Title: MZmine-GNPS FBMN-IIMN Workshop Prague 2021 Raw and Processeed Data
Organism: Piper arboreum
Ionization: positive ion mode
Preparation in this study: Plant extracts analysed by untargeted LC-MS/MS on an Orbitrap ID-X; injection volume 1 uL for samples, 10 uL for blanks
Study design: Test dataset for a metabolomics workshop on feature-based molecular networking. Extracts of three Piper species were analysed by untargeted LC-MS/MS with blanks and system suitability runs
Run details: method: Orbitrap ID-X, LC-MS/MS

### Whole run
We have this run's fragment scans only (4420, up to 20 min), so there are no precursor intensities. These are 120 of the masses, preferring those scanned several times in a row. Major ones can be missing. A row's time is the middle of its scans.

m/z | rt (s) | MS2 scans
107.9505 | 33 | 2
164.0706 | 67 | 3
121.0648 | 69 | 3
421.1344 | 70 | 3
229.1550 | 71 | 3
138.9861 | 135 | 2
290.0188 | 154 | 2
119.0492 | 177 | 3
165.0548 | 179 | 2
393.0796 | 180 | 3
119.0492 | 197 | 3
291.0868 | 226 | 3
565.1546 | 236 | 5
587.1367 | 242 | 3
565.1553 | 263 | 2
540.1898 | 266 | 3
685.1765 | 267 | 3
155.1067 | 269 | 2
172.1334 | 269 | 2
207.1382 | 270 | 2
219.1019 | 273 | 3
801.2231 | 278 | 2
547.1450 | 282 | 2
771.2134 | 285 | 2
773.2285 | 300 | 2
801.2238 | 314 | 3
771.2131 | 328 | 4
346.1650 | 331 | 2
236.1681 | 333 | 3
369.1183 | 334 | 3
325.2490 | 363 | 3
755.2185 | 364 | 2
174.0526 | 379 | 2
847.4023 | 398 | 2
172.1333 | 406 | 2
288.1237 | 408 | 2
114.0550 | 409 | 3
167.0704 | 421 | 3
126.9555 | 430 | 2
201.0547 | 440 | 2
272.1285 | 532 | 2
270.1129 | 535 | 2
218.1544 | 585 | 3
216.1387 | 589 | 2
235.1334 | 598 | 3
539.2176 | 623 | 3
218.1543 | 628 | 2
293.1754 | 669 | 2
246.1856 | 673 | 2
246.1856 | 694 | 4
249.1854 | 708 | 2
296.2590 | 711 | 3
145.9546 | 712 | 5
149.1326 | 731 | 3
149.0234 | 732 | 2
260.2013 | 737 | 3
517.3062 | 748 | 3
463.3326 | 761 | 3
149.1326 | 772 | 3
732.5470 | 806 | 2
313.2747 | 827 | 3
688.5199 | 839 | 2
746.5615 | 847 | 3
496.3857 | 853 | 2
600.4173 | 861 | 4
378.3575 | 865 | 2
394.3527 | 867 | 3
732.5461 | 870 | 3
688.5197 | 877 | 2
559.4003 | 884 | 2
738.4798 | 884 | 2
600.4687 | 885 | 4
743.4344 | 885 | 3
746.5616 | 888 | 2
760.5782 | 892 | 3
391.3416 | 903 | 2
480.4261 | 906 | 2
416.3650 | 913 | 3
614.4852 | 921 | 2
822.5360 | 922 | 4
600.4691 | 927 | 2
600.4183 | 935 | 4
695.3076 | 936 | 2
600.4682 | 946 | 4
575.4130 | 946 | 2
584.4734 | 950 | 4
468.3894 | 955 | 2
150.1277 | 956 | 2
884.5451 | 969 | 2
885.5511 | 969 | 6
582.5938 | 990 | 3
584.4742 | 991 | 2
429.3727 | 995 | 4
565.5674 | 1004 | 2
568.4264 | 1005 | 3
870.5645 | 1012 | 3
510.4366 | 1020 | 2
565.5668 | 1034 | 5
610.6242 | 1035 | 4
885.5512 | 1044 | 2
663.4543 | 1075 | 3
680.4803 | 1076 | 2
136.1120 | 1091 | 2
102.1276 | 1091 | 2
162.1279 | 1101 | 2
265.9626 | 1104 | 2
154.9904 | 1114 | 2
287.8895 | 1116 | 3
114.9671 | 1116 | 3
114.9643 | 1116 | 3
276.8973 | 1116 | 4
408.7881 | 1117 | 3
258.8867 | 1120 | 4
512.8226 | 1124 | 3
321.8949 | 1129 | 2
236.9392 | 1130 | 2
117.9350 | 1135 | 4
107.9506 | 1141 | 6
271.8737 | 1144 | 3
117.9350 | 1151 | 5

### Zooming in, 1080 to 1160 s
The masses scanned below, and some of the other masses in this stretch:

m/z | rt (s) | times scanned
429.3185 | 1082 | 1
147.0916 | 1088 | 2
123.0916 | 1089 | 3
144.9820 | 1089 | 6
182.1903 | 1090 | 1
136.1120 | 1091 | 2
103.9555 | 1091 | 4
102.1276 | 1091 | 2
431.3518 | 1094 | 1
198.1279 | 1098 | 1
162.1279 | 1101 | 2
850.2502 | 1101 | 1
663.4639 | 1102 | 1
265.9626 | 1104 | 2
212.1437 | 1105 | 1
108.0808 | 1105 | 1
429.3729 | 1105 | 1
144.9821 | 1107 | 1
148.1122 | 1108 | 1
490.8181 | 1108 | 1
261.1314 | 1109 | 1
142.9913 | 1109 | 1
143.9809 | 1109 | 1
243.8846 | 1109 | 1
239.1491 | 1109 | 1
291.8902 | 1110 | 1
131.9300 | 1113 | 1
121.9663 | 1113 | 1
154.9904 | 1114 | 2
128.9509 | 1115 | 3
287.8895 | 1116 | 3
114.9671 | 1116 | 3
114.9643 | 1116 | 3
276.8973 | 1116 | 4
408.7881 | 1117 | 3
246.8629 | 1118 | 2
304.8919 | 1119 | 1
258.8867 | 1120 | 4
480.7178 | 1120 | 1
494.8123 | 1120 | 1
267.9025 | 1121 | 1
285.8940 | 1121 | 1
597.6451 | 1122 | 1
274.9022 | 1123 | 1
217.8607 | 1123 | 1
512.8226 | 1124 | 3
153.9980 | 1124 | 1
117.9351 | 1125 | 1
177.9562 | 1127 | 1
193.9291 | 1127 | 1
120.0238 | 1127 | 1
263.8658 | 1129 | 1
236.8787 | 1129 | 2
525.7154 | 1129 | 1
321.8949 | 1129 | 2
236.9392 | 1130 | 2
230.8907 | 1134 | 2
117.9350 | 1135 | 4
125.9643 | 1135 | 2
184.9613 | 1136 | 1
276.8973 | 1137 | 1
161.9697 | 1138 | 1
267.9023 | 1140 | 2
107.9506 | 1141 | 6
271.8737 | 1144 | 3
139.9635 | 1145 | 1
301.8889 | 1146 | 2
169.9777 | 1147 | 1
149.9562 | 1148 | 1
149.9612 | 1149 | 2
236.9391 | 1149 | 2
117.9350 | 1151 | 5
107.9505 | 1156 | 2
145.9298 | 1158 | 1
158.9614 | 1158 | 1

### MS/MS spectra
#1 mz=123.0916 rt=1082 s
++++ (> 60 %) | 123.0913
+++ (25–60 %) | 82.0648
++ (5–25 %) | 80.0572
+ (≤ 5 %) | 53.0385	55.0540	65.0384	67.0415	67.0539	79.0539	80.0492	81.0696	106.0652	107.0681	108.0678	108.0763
By mass alone: 106.0652 C7H8N+, 82.0648 C5H8N+, 81.0696 C6H9+, 80.0492 C5H6N+, 79.0539 C6H7+, 67.0539 C5H7+, 65.0384 C5H5+, 55.0540 C4H7+, 53.0385 C4H5+.

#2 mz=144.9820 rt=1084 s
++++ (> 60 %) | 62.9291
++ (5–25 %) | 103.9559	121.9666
Likely inorganic or metal-containing ion.

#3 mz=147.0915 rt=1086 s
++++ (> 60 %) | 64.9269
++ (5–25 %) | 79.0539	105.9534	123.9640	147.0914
Tentative composition C9H11N2+. This spectrum alone may not be enough to confirm it. Some main peaks are unassigned, so the spectrum may be mixed.

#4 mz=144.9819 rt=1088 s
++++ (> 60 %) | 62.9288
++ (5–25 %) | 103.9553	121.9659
Likely inorganic or metal-containing ion.

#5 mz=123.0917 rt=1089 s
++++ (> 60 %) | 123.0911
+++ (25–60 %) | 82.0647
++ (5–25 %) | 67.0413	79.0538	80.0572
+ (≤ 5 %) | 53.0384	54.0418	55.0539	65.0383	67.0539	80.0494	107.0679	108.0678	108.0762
By mass alone: 82.0647 C5H8N+, 80.0494 C5H6N+, 79.0538 C6H7+, 67.0539 C5H7+, 55.0539 C4H7+, 53.0384 C4H5+.

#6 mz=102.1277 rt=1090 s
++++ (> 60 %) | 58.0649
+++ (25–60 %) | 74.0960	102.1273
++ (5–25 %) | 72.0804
[M+H]+ of C6H15N, probably Triethylamine, CCN(CC)CC. Likely class: Organonitrogen compounds.
Annotated peaks: 102.1273: C6H16N+ (precursor) | 74.0960: C4H12N+ (C2H4 lost) | 72.0804: C4H10N+ (C2H6 lost) | 58.0649: C3H8N+ (C3H8 lost)
Structure candidates for C6H15N [M+H]+, most likely first: 76% Triethylamine, CCN(CC)CC | 24% something else

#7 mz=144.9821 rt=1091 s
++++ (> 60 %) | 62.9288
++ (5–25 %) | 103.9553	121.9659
Likely inorganic or metal-containing ion.

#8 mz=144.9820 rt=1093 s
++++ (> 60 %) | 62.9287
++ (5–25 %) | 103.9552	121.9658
Likely inorganic or metal-containing ion.

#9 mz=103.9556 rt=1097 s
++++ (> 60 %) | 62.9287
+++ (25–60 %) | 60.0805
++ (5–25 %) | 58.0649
Likely inorganic or metal-containing ion. This scan alone may not settle the call.

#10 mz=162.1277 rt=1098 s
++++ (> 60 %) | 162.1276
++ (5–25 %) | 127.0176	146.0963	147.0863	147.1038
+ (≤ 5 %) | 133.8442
Tentative composition C11H16N+.
Annotated peaks: 162.1276: C11H16N+ (precursor) | 147.1038: C10H13N+• | 146.0963: C10H12N+ (CH4 lost)
Structure candidates, most likely first: 10% (4-ethenylphenyl)-trimethylazanium, C=Cc1ccc([N+](C)(C)C)cc1 as [M]+ | 5% 1,1,3-trimethyl-2,3-dihydroindol-1-ium, CC1C[N+](C)(C)c2ccccc21 as [M]+ | 4% (2-ethenylphenyl)-trimethylazanium, C=Cc1ccccc1[N+](C)(C)C as [M]+ | 4% 2,5-dimethyl-5,6,7,8-tetrahydroquinoline, Cc1ccc2c(n1)CCCC2C as [M+H]+ | 3% Cc1ccc2c(c1)CC[N+]2(C)C as [M]+ (in silico) | 74% something else

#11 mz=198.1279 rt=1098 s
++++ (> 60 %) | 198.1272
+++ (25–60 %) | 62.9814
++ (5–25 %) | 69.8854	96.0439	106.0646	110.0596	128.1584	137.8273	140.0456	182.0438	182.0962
Tentative composition C14H16N+.

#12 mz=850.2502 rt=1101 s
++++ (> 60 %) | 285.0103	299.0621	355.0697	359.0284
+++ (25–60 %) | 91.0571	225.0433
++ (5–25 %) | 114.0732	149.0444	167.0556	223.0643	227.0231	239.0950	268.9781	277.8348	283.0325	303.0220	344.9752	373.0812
Likely siloxane background ion.

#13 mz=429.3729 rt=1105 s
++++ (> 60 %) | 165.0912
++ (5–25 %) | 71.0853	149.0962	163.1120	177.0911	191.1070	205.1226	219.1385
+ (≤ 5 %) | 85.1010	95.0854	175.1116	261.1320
C29H49O2+; most likely C29H48O2 as [M+H]+. No structure assigned. Likely class: Prenol lipids.
Annotated peaks: 205.1226: C13H17O2+ | 191.1070: C12H15O2+ | 177.0911: C11H13O2+ | 175.1116: C12H15O+ | 165.0912: C10H13O2+ | 163.1120: C11H15O+ | 149.0962: C10H13O+ | 95.0854: C7H11+ | 85.1010: C6H13+ | 71.0853: C5H11+

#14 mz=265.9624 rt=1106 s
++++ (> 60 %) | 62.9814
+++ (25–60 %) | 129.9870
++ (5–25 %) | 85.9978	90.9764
Likely inorganic or metal-containing ion.

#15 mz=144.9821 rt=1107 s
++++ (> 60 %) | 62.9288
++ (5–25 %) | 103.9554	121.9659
Likely inorganic or metal-containing ion.

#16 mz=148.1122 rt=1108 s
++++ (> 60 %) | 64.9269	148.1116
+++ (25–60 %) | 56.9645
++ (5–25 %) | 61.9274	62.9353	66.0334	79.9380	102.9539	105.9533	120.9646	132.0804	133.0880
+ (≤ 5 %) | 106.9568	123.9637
Tentative composition C10H14N+. This spectrum alone may not be enough to confirm it. Some main peaks are unassigned, so the spectrum may be mixed.

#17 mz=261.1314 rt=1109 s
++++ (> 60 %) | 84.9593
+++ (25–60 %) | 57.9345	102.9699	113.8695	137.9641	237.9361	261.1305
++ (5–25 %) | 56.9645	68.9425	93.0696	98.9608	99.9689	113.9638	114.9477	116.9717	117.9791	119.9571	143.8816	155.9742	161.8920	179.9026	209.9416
By mass alone: 93.0696 C7H9+.

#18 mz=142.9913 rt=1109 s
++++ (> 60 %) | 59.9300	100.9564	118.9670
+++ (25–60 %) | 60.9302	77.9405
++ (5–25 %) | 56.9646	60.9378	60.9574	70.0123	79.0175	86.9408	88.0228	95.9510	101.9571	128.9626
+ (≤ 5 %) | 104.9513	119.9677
Likely inorganic or metal-containing ion.

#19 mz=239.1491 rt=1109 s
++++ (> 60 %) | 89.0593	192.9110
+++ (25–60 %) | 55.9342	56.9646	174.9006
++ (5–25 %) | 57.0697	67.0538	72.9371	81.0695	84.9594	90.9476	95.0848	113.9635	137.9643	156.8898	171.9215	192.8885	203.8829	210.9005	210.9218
Tentative composition C10H23O6+. Some main peaks are unassigned, so the spectrum may be mixed.

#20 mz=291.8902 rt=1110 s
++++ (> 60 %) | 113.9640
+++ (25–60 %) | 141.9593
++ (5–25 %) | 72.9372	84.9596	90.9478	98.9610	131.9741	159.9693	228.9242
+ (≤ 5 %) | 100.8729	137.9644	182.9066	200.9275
Likely inorganic or metal-containing ion.

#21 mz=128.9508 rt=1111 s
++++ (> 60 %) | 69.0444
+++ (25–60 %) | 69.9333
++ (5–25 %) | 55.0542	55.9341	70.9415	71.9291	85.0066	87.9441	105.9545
Likely inorganic or metal-containing ion. This scan alone may not settle the call.

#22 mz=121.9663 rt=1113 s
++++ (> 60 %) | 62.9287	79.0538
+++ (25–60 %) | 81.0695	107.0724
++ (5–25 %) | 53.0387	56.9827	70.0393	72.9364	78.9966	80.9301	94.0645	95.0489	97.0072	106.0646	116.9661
Unknown.

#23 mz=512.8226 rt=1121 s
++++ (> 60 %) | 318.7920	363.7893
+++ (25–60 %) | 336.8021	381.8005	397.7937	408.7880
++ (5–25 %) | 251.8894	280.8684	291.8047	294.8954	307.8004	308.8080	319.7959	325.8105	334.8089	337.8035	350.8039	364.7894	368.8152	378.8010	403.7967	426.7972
Likely inorganic or metal-containing ion.

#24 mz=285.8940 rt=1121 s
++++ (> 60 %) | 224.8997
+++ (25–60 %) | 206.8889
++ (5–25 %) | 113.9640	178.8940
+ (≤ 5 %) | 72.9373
Likely inorganic or metal-containing ion.

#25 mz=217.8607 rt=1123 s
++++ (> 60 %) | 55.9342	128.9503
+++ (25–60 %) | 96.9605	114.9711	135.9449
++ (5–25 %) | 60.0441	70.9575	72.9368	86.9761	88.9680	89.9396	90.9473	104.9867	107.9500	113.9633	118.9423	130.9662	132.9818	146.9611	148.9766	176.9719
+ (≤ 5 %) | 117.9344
Likely inorganic or metal-containing ion.

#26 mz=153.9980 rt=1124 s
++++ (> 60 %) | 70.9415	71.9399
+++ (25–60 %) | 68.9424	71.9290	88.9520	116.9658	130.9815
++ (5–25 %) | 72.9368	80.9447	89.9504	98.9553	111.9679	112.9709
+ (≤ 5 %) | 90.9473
Likely inorganic or metal-containing ion.

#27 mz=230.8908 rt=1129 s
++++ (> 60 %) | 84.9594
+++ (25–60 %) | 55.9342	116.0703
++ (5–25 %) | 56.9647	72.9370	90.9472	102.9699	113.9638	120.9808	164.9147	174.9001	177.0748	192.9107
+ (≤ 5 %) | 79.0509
Likely inorganic or metal-containing ion.

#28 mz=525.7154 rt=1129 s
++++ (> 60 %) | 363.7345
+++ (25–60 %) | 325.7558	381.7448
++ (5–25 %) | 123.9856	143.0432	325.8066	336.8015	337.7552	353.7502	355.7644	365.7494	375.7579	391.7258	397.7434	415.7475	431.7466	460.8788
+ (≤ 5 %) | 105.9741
Likely inorganic or metal-containing ion.

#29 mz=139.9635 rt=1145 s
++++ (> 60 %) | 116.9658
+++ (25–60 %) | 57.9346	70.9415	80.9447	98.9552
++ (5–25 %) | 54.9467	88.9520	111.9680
Likely inorganic or metal-containing ion.

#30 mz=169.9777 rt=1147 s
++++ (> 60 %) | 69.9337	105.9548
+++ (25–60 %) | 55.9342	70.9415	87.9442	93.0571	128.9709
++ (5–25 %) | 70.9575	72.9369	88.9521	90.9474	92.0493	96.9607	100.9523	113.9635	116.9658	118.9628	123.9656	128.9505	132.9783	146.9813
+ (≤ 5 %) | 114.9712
Likely inorganic or metal-containing ion.

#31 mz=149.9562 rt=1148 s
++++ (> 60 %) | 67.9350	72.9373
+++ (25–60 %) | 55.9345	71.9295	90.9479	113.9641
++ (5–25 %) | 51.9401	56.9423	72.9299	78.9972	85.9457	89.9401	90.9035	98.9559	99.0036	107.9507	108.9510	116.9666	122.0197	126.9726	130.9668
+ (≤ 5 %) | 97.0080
Likely inorganic or metal-containing ion.

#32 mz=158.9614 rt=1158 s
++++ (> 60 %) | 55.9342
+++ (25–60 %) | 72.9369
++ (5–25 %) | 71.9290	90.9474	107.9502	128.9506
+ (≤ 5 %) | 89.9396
Likely salt cluster ion.

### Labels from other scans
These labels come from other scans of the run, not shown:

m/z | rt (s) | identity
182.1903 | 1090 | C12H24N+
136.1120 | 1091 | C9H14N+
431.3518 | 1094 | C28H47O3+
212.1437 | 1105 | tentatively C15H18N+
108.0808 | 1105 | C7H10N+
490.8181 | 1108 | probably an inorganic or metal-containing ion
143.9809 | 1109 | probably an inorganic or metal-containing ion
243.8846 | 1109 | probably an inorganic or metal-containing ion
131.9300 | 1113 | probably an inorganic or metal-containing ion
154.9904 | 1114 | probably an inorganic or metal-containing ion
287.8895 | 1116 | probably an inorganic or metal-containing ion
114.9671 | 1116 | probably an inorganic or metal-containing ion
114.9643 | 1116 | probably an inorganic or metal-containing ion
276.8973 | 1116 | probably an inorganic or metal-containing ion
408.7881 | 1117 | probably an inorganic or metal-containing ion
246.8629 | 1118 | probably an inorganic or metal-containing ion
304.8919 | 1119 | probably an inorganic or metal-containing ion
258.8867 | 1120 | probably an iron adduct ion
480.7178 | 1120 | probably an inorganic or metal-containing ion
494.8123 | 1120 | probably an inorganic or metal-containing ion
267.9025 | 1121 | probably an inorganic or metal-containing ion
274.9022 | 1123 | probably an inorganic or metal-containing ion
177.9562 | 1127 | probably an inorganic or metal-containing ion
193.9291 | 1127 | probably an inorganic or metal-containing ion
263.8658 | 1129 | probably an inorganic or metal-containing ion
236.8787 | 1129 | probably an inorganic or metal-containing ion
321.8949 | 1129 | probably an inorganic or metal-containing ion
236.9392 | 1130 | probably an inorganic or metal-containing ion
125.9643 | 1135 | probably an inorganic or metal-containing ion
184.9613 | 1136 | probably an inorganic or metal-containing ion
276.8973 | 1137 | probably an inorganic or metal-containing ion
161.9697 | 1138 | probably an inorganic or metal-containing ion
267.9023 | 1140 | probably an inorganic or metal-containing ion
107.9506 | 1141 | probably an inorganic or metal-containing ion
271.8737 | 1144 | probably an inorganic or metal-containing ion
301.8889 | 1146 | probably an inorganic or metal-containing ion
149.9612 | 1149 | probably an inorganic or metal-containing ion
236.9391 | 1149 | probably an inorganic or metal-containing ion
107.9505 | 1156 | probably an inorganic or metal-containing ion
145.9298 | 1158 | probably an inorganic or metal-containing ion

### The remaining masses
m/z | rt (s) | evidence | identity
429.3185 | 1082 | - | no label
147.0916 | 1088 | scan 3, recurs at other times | tentatively C9H11N2+ (the spectrum may be mixed) (perhaps background, or a peak's tail)
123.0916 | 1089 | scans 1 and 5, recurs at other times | no label (perhaps background, or a peak's tail)
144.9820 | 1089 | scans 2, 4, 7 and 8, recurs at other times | probably an inorganic or metal-containing ion (perhaps background, or a peak's tail)
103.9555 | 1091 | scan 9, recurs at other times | probably an inorganic or metal-containing ion (perhaps background, or a peak's tail)
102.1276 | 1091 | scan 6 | likely Triethylamine, C6H15N [M+H]+, usually a lab contaminant
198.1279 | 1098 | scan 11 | tentatively C14H16N+
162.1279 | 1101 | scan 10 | tentatively C11H16N+
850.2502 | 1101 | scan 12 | probably a siloxane background ion
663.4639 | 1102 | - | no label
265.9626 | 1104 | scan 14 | probably an inorganic or metal-containing ion
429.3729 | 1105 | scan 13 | probably C29H48O2 [M+H]+
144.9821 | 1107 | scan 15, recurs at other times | probably an inorganic or metal-containing ion (perhaps background, or a peak's tail)
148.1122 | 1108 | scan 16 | tentatively C10H14N+ (the spectrum may be mixed)
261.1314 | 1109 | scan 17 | no label
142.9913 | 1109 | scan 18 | probably an inorganic or metal-containing ion
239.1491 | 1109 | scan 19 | tentatively C10H23O6+ (the spectrum may be mixed)
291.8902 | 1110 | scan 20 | probably an inorganic or metal-containing ion
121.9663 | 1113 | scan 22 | no label
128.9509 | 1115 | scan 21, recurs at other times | probably an inorganic or metal-containing ion (perhaps background, or a peak's tail)
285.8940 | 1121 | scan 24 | probably an inorganic or metal-containing ion
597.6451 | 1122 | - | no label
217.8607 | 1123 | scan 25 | probably an inorganic or metal-containing ion
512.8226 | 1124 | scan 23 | probably an inorganic or metal-containing ion
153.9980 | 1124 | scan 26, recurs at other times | probably an inorganic or metal-containing ion (perhaps background, or a peak's tail)
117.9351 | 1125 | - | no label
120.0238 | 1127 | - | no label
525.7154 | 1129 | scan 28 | probably an inorganic or metal-containing ion
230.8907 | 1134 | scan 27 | probably an inorganic or metal-containing ion
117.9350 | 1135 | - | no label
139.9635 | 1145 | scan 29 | probably an inorganic or metal-containing ion
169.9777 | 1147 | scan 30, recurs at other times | probably an inorganic or metal-containing ion (perhaps background, or a peak's tail)
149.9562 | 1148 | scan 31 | probably an inorganic or metal-containing ion
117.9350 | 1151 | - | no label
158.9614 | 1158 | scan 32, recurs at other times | probably a salt cluster ion (perhaps background, or a peak's tail)